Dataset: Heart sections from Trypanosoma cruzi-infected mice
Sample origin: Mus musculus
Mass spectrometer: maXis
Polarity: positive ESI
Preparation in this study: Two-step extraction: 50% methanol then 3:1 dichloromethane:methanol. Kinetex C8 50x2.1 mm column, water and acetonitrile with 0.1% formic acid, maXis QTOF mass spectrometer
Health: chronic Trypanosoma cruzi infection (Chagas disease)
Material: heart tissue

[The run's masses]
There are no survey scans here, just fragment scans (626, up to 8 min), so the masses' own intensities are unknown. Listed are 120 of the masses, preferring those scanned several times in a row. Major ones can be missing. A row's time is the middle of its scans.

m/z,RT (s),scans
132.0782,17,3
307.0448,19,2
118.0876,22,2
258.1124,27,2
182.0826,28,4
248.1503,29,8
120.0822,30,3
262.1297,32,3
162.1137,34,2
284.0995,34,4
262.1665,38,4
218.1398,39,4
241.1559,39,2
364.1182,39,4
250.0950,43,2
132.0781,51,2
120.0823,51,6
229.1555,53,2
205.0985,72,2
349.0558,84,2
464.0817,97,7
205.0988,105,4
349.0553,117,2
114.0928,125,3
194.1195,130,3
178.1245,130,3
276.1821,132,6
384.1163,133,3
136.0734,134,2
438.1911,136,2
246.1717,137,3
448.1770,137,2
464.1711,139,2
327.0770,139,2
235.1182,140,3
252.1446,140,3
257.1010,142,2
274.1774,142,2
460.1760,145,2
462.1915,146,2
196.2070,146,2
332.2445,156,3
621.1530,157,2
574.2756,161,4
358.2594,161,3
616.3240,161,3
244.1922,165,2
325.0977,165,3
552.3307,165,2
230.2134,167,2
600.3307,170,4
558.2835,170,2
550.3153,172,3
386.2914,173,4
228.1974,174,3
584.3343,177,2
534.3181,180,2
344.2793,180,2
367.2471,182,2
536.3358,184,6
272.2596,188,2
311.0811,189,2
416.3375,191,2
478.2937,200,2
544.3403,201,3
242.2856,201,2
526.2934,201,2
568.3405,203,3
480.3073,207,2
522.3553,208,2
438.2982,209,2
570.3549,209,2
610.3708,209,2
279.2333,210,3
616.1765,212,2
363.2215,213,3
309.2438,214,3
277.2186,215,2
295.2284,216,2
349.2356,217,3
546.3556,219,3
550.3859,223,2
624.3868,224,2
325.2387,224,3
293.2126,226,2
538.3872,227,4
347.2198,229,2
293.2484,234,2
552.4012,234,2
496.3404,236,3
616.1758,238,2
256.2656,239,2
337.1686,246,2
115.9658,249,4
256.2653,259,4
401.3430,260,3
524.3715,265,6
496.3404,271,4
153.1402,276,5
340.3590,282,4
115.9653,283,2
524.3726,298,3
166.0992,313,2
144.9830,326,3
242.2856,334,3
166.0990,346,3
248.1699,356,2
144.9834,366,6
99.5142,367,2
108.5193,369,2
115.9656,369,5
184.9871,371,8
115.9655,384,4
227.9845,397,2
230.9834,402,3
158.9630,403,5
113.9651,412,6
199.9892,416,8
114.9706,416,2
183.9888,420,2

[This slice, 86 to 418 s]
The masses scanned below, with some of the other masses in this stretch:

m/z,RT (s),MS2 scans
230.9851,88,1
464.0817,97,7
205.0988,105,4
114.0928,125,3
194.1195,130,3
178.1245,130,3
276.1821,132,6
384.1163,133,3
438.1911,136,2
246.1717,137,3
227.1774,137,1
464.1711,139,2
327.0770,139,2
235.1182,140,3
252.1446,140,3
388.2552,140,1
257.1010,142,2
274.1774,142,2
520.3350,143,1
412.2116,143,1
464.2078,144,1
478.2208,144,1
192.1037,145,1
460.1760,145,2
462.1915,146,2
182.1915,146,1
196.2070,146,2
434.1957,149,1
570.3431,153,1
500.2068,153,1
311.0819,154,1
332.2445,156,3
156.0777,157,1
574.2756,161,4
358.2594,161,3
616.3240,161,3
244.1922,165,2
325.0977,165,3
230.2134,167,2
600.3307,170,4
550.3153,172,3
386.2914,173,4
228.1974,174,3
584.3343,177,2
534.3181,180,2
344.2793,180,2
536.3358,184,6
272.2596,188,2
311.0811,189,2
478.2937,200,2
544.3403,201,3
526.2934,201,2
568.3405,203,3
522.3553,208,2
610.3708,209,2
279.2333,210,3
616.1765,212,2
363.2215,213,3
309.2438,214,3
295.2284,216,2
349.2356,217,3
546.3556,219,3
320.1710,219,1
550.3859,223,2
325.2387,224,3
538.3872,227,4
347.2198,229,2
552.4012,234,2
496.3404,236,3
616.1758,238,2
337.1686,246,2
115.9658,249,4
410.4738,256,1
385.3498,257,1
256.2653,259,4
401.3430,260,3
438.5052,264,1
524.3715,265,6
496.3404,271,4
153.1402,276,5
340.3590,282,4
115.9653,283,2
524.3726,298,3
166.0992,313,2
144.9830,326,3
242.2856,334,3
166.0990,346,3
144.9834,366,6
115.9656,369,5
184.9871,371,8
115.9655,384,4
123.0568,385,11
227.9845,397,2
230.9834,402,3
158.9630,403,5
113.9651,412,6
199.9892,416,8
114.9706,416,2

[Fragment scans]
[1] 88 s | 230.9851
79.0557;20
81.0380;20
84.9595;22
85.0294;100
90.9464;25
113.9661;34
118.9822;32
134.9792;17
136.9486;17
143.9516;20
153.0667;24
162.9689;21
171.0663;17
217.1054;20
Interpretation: No annotation.

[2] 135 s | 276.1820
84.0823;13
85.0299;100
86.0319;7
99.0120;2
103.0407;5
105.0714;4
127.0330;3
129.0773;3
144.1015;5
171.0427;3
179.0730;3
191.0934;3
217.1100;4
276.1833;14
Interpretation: Fragments are those of a acylcarnitine. Mass fits CAR 6:0;O, C13H25NO5, as [M+H]+.
Annotated peaks:
  276.1833 precursor
  217.1100 C10H17O5+
  103.0407 C4H7O3+
  85.0299 C4H5O2+
  84.0823 C5H10N+

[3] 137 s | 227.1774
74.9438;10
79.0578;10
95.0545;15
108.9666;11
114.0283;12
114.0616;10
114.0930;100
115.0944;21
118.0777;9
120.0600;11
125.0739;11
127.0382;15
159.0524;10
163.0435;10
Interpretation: Tentative composition C12H23N2O2+. This scan alone may not settle the call.
Annotated peaks:
  125.0739 C6H9N2O+
  114.0930 C6H12NO+

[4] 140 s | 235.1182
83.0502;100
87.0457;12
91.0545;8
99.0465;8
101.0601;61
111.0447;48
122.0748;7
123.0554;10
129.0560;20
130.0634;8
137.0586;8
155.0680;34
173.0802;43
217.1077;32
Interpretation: Tentatively bis(2-hydroxyethyl) hexanedioate, O=C(CCCCC(=O)OCCO)OCCO (C10H18O6, [M+H]+). Class: Fatty Acyls.
Annotated peaks:
  217.1077 C10H17O5+
  129.0560 C6H9O3+
  111.0447 C6H7O2+
  101.0601 C5H9O2+
  99.0465 C5H7O2+
  91.0545 C7H7+
  87.0457 C4H7O2+
  83.0502 C5H7O+
Ranked candidates for C10H18O6 [M+H]+:
  67% bis(2-hydroxyethyl) hexanedioate, O=C(CCCCC(=O)OCCO)OCCO
  33% something else

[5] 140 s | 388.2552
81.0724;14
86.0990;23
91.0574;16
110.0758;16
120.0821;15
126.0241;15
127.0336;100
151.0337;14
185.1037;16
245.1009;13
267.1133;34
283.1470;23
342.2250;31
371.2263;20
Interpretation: Tentative composition C16H38NO9+. This scan alone may not settle the call. Some main peaks are unassigned, so the spectrum may be mixed.

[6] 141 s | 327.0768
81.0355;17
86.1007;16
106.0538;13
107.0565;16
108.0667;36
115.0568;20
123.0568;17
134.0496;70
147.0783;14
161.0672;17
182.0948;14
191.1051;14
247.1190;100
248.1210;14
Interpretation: Candidate ion formulas, none certain: C12H15N4O5S+ 0.10.

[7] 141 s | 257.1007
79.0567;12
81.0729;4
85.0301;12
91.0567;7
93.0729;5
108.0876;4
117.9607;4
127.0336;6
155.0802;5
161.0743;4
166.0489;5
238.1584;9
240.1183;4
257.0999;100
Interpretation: Elutes with scan 4, and together they fit one molecule, C10H18O6, as [M+H]+ there and [M+Na]+ here. Without that clue: By mass alone: 85.0301 C4H5O2+, 79.0567 C6H7+.

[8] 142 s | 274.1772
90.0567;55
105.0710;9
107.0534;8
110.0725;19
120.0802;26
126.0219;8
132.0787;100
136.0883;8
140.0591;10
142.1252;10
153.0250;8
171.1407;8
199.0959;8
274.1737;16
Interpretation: Tentative composition C12H24N3O4+. This scan alone may not settle the call.
Annotated peaks:
  171.1407 C10H19O2+
  142.1252 C8H16NO+
  136.0883 C7H10N3+
  132.0787 C4H10N3O2+
  110.0725 C5H8N3+
  105.0710 C8H9+
  90.0567 C3H8NO2+

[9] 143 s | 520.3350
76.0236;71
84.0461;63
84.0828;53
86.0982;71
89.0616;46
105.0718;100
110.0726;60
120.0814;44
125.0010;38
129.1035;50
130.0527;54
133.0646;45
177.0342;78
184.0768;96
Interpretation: By mass alone: 89.0616 C4H9O2+, 86.0982 C5H12N+, 84.0828 C5H10N+, 84.0461 C4H6NO+.

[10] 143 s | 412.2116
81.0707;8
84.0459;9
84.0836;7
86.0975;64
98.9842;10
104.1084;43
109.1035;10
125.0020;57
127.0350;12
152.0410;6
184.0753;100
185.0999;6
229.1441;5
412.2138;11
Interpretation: Tentatively the lipid LPC 9:1;O (C17H34NO8P, [M+H]+).
Annotated peaks:
  412.2138 precursor
  229.1441 C12H21O4+
  185.0999 C13H13O+
  184.0753 C5H15NO4P+
  125.0020 C2H6O4P+
  109.1035 C8H13+
  104.1084 C5H14NO+
  98.9842 H4O4P+
  86.0975 C5H12N+
  84.0459 C4H6NO+
  81.0707 C6H9+

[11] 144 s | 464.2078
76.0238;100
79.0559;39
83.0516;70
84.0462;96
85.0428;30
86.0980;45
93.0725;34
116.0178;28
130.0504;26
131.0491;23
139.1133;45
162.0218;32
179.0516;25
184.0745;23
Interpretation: The ion is C19H34N3O8S+. Class: Carboxylic acids and derivatives.
Annotated peaks:
  139.1133 C9H15O+
  130.0504 C5H8NO3+
  116.0178 C4H6NOS+
  93.0725 C7H9+
  86.0980 C5H12N+
  84.0462 C4H6NO+
  83.0516 C5H7O+
  79.0559 C6H7+
  76.0238 C2H6NS+

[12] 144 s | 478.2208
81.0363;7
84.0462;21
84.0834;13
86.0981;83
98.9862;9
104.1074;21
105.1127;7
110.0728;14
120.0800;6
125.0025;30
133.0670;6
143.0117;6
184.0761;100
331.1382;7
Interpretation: By mass alone: 104.1074 C5H14NO+, 86.0981 C5H12N+, 84.0834 C5H10N+, 84.0462 C4H6NO+.

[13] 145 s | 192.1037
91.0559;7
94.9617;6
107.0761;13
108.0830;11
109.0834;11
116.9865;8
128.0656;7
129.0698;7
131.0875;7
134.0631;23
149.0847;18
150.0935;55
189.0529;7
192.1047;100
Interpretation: Tentative composition C11H14NO2+.
Annotated peaks:
  192.1047 precursor
  150.0935 C9H12NO+
  134.0631 C8H8NO+
  131.0875 C10H11+
  129.0698 C10H9+
  108.0830 C7H10N+
  91.0559 C7H7+

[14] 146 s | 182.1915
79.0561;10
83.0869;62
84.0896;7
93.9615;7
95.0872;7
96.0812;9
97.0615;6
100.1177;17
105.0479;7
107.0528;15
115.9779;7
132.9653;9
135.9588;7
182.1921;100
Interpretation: Tentative composition C12H24N+. This scan alone may not settle the call.
Annotated peaks:
  182.1921 precursor
  96.0812 C6H10N+
  95.0872 C7H11+
  83.0869 C6H11+
  79.0561 C6H7+

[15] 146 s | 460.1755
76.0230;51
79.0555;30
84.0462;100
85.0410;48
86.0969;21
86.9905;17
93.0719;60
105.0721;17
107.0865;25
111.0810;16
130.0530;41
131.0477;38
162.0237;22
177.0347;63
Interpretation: Tentative composition C19H30N3O8S+.
Annotated peaks:
  162.0237 C5H8NO3S+
  131.0477 C4H7N2O3+
  130.0530 C5H8NO3+
  111.0810 C7H11O+
  107.0865 C8H11+
  105.0721 C8H9+
  93.0719 C7H9+
  86.9905 C3H3OS+
  86.0969 C5H12N+
  85.0410 C3H5N2O+
  84.0462 C4H6NO+
  79.0555 C6H7+
  76.0230 C2H6NS+
Ranked candidates for C19H29N3O8S [M+H]+:
  10% CCC=CC=CC(CC(=O)O)SCC(NC(=O)CCC(N)C(=O)O)C(=O)NCC(=O)O (in silico)
  90% something else

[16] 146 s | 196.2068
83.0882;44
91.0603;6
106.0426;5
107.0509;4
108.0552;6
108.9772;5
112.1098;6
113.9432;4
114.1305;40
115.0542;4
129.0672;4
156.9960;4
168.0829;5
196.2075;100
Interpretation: [M+H]+ of C13H25N; a weak lead is N,N-Dicyclohexylmethylamine, CN(C1CCCCC1)C1CCCCC1 or something close to it.
Annotated peaks:
  196.2075 precursor
  114.1305 C7H16N+
  83.0882 C6H11+
Ranked candidates for C13H25N [M+H]+:
  41% N,N-Dicyclohexylmethylamine, CN(C1CCCCC1)C1CCCCC1
  59% something else

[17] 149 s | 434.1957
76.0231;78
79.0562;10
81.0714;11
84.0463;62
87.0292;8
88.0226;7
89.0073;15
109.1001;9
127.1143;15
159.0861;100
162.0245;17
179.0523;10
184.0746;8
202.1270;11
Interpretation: Ion C18H32N3O7S+, likely [M+H]+ of C18H31N3O7S; structure open. Class: Carboxylic acids and derivatives.
Annotated peaks:
  162.0245 C5H8NO3S+
  159.0861 C8H15OS+
  127.1143 C8H15O+
  89.0073 C3H5OS+
  88.0226 C3H6NS+
  84.0463 C4H6NO+
  81.0714 C6H9+
  79.0562 C6H7+
  76.0231 C2H6NS+
Ranked candidates for C18H31N3O7S [M+H]+:
  15% CCCCCC(=O)CCSCC(NC(=O)CCC(N)C(=O)O)C(=O)NCC(=O)O (in silico)
  11% CCCCCC(CC=O)SCC(NC(=O)CCC(N)C(=O)O)C(=O)NCC(=O)O
  74% something else

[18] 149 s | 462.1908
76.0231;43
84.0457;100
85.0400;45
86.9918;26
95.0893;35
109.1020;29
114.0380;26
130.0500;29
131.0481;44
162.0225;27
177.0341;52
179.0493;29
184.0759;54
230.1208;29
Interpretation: By mass alone: 85.0400 C3H5N2O+, 84.0457 C4H6NO+.

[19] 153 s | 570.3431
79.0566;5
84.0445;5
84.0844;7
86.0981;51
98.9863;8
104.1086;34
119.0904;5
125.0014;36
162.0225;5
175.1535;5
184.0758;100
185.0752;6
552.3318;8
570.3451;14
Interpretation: By mass alone: 104.1086 C5H14NO+, 86.0981 C5H12N+, 79.0566 C6H7+.

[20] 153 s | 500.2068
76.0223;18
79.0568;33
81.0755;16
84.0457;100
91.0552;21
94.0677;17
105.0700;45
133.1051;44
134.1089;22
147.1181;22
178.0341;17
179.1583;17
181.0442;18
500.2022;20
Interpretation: By mass alone: 94.0677 C6H8N+, 84.0457 C4H6NO+, 79.0568 C6H7+.

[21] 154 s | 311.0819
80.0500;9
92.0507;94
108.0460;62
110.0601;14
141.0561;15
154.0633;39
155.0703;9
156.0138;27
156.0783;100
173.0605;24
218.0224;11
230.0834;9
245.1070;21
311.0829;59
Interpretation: Level 3: C12H14N4O4S | [M+H]+ | Sulfadimethoxine or isomer | COc1cc(NS(=O)(=O)c2ccc(N)cc2)nc(OC)n1. (Benzene and substituted derivatives).
Annotated peaks:
  311.0829 precursor
  245.1070 C12H13N4O2+
  156.0783 C6H10N3O2+
  156.0138 C6H6NO2S+
  154.0633 C6H8N3O2+
  141.0561 C7H9O3+
  108.0460 C6H6NO+
  92.0507 C6H6N+
  80.0500 C5H6N+

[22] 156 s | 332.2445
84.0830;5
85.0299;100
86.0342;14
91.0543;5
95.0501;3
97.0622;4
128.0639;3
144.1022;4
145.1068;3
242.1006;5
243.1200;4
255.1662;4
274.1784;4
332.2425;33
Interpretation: Fragments are those of a acylcarnitine. Mass fits CAR 10:0;O, C17H33NO5, as [M+H]+. The places of the oxygens and of any double bond are not determined.
Annotated peaks:
  144.1022 C7H14NO2+
  91.0543 C7H7+
  85.0299 C4H5O2+
  84.0830 C5H10N+

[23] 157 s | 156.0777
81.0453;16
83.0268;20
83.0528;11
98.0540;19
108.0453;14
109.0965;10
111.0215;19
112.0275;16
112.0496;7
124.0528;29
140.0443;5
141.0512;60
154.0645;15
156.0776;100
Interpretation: Tentative composition C6H10N3O2+. This scan alone may not settle the call.

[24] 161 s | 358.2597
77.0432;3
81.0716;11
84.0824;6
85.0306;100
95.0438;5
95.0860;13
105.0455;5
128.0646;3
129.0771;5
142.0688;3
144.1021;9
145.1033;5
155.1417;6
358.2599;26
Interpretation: acylcarnitine; CAR 12:1;O; C19H35NO5; [M+H]+.
Annotated peaks:
  358.2599 precursor
  145.1033 C11H13+
  144.1021 C7H14NO2+
  95.0860 C7H11+
  85.0306 C4H5O2+
  84.0824 C5H10N+
  81.0716 C6H9+

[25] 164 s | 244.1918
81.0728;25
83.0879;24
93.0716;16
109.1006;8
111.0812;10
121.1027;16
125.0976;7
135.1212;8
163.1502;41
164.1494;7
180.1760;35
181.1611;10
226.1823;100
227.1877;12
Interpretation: Ion C13H26NO3+, likely [M+H]+ of C13H25NO3; structure open. Class: Fatty Acyls.
Annotated peaks:
  226.1823 C13H24NO2+
  181.1611 C12H21O+
  180.1760 C12H22N+
  163.1502 C12H19+
  125.0976 C8H13O+
  121.1027 C9H13+
  111.0812 C7H11O+
  109.1006 C8H13+
  93.0716 C7H9+
  83.0879 C6H11+
Ranked candidates for C13H25NO3 [M+H]+:
  21% 13-amino-13-oxotridecanoic acid, NC(=O)CCCCCCCCCCCC(=O)O (in silico)
  79% something else

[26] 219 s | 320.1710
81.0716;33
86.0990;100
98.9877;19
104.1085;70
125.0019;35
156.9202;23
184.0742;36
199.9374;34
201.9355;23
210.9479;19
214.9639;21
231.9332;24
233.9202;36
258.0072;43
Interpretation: By mass alone: 104.1085 C5H14NO+, 86.0990 C5H12N+, 81.0716 C6H9+.

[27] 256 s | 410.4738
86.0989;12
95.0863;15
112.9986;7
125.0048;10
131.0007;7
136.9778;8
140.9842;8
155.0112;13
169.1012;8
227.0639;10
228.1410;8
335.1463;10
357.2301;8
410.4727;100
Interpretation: Tentative composition C28H60N+. This scan alone may not settle the call.

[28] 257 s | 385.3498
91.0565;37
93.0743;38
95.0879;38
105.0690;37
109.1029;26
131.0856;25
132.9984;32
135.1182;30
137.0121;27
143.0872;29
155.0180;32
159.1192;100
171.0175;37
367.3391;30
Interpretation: Tentative composition C27H45O+.

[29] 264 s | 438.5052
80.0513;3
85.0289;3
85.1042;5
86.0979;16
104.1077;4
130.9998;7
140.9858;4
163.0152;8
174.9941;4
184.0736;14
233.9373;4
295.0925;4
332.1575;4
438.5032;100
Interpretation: By mass alone: 104.1077 C5H14NO+, 86.0979 C5H12N+, 80.0513 C5H6N+.

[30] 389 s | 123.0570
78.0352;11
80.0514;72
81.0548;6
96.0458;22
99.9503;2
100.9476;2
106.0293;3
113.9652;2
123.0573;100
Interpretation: Losses from the precursor: HNCO to 80.0514. By mass alone: 80.0514 C5H6N+, 78.0352 C5H4N+.

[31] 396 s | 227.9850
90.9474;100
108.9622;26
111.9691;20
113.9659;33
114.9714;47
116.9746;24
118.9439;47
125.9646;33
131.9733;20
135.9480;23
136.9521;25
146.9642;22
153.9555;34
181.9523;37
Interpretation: Likely inorganic or metal-containing ion. This scan alone may not settle the call.

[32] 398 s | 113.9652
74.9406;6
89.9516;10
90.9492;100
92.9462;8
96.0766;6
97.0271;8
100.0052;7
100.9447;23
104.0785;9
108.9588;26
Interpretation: Reads as iron adduct ion (FeC2H4NO+).

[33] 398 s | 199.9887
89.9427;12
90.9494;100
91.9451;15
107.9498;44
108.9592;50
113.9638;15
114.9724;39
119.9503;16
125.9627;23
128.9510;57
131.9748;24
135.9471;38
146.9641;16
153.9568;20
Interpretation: Likely inorganic or metal-containing ion.

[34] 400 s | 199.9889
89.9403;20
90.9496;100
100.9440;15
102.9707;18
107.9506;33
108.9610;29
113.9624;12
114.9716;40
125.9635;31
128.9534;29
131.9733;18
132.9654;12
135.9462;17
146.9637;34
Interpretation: Likely inorganic or metal-containing ion. This scan alone may not settle the call.

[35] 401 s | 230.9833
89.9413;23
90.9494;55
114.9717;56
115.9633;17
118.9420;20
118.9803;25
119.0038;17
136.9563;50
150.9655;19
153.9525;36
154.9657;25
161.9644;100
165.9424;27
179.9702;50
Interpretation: Tentative composition C7H5Cl2N4O+. Some main peaks are unassigned, so the spectrum may be mixed.

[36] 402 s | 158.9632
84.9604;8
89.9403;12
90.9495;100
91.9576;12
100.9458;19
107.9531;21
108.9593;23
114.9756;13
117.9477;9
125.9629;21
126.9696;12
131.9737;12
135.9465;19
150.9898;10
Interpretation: Likely salt cluster ion.

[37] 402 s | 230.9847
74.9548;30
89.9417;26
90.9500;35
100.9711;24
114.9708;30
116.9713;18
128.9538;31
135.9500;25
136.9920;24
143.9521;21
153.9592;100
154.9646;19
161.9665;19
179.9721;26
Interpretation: Likely inorganic or metal-containing ion. This scan alone may not settle the call.

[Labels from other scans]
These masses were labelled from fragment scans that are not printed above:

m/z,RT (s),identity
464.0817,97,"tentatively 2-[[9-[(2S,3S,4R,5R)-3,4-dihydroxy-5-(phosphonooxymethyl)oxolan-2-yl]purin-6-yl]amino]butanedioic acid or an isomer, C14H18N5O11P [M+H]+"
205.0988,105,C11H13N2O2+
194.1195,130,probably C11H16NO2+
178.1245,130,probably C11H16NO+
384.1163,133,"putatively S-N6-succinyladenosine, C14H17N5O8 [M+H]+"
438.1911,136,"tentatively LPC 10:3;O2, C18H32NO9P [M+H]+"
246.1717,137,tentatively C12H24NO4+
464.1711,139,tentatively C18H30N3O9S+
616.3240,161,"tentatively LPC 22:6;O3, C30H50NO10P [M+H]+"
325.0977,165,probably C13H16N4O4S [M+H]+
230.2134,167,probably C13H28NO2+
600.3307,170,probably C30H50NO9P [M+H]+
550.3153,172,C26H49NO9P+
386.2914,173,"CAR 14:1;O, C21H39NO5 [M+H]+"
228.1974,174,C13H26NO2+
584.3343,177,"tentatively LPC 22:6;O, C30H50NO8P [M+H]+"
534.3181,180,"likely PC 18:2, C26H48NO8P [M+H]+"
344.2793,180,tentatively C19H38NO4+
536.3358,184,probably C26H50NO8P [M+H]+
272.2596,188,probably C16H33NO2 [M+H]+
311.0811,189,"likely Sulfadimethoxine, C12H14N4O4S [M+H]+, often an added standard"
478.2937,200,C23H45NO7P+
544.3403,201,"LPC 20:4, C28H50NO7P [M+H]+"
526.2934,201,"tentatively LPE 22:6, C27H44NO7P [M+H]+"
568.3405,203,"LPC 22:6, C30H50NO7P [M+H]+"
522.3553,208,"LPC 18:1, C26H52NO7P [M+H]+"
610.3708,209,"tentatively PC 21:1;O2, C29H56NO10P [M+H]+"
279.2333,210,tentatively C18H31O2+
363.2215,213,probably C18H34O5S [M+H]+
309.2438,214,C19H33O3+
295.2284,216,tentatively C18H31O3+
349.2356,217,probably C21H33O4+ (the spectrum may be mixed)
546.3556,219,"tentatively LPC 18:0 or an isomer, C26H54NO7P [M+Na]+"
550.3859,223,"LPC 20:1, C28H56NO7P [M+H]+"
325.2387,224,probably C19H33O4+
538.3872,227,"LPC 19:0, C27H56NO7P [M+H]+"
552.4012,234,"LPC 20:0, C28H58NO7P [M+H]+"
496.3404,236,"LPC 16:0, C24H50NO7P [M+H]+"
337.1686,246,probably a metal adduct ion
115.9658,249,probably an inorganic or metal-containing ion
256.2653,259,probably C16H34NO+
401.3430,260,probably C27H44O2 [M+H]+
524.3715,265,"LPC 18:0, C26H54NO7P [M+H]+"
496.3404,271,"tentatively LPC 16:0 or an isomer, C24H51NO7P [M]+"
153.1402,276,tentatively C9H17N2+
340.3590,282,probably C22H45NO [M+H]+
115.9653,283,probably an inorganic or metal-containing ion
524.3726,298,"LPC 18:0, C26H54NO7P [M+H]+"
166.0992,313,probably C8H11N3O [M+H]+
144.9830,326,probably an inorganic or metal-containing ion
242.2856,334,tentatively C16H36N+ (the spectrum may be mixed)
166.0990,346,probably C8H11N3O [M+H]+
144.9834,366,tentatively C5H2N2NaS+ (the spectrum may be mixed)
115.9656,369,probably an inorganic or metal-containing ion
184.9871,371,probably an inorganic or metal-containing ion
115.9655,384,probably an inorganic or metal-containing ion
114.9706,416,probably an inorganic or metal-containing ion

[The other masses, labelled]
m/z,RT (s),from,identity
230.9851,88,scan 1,no label
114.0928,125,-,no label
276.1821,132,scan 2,"CAR 6:0;O, C13H25NO5 [M+H]+"
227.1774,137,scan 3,tentatively C12H23N2O2+
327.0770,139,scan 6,no label
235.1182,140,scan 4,"tentatively bis(2-hydroxyethyl) hexanedioate, C10H18O6 [M+H]+, usually a lab contaminant"
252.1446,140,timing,"probably [M+NH4]+ of the molecule that gives 235.1182 (tentatively bis(2-hydroxyethyl) hexanedioate), usually a lab contaminant"
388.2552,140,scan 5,tentatively C16H38NO9+ (the spectrum may be mixed)
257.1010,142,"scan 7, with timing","probably [M+Na]+ of the molecule that gives 235.1182 (tentatively bis(2-hydroxyethyl) hexanedioate), usually a lab contaminant"
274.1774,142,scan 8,tentatively C12H24N3O4+
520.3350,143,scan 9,no label
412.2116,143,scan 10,"tentatively LPC 9:1;O, C17H34NO8P [M+H]+"
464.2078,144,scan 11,C19H34N3O8S+
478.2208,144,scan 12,no label
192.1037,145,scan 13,tentatively C11H14NO2+
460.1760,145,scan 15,tentatively C19H30N3O8S+
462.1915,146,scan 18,no label
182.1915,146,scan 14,tentatively C12H24N+
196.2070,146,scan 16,"tentatively N,N-Dicyclohexylmethylamine or an isomer, C13H25N [M+H]+, usually a lab contaminant"
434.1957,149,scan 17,probably C18H31N3O7S [M+H]+
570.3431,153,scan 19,no label
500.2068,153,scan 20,no label
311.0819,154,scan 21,"tentatively Sulfadimethoxine or an isomer, C12H14N4O4S [M+H]+, often an added standard"
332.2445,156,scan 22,"CAR 10:0;O, C17H33NO5 [M+H]+"
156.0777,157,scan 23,tentatively C6H10N3O2+
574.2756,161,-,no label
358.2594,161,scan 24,"CAR 12:1;O, C19H35NO5 [M+H]+"
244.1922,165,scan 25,probably C13H25NO3 [M+H]+
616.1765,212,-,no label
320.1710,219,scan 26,no label
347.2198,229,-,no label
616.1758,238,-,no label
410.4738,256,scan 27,tentatively C28H60N+
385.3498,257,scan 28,tentatively C27H45O+
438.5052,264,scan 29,no label
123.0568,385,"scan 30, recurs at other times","no label (perhaps background, or a peak's tail)"
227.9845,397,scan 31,probably an inorganic or metal-containing ion
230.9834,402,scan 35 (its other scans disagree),tentatively C7H5Cl2N4O+ (the spectrum may be mixed)
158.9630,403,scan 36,probably a salt cluster ion
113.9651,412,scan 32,probably an iron adduct ion
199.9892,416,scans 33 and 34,probably an inorganic or metal-containing ion

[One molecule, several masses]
- At 140 s, 3 masses probably come from one molecule, tentatively bis(2-hydroxyethyl) hexanedioate (C10H18O6), usually a lab contaminant: 235.1182 [M+H]+, 257.1010 [M+Na]+ and 252.1446 [M+NH4]+.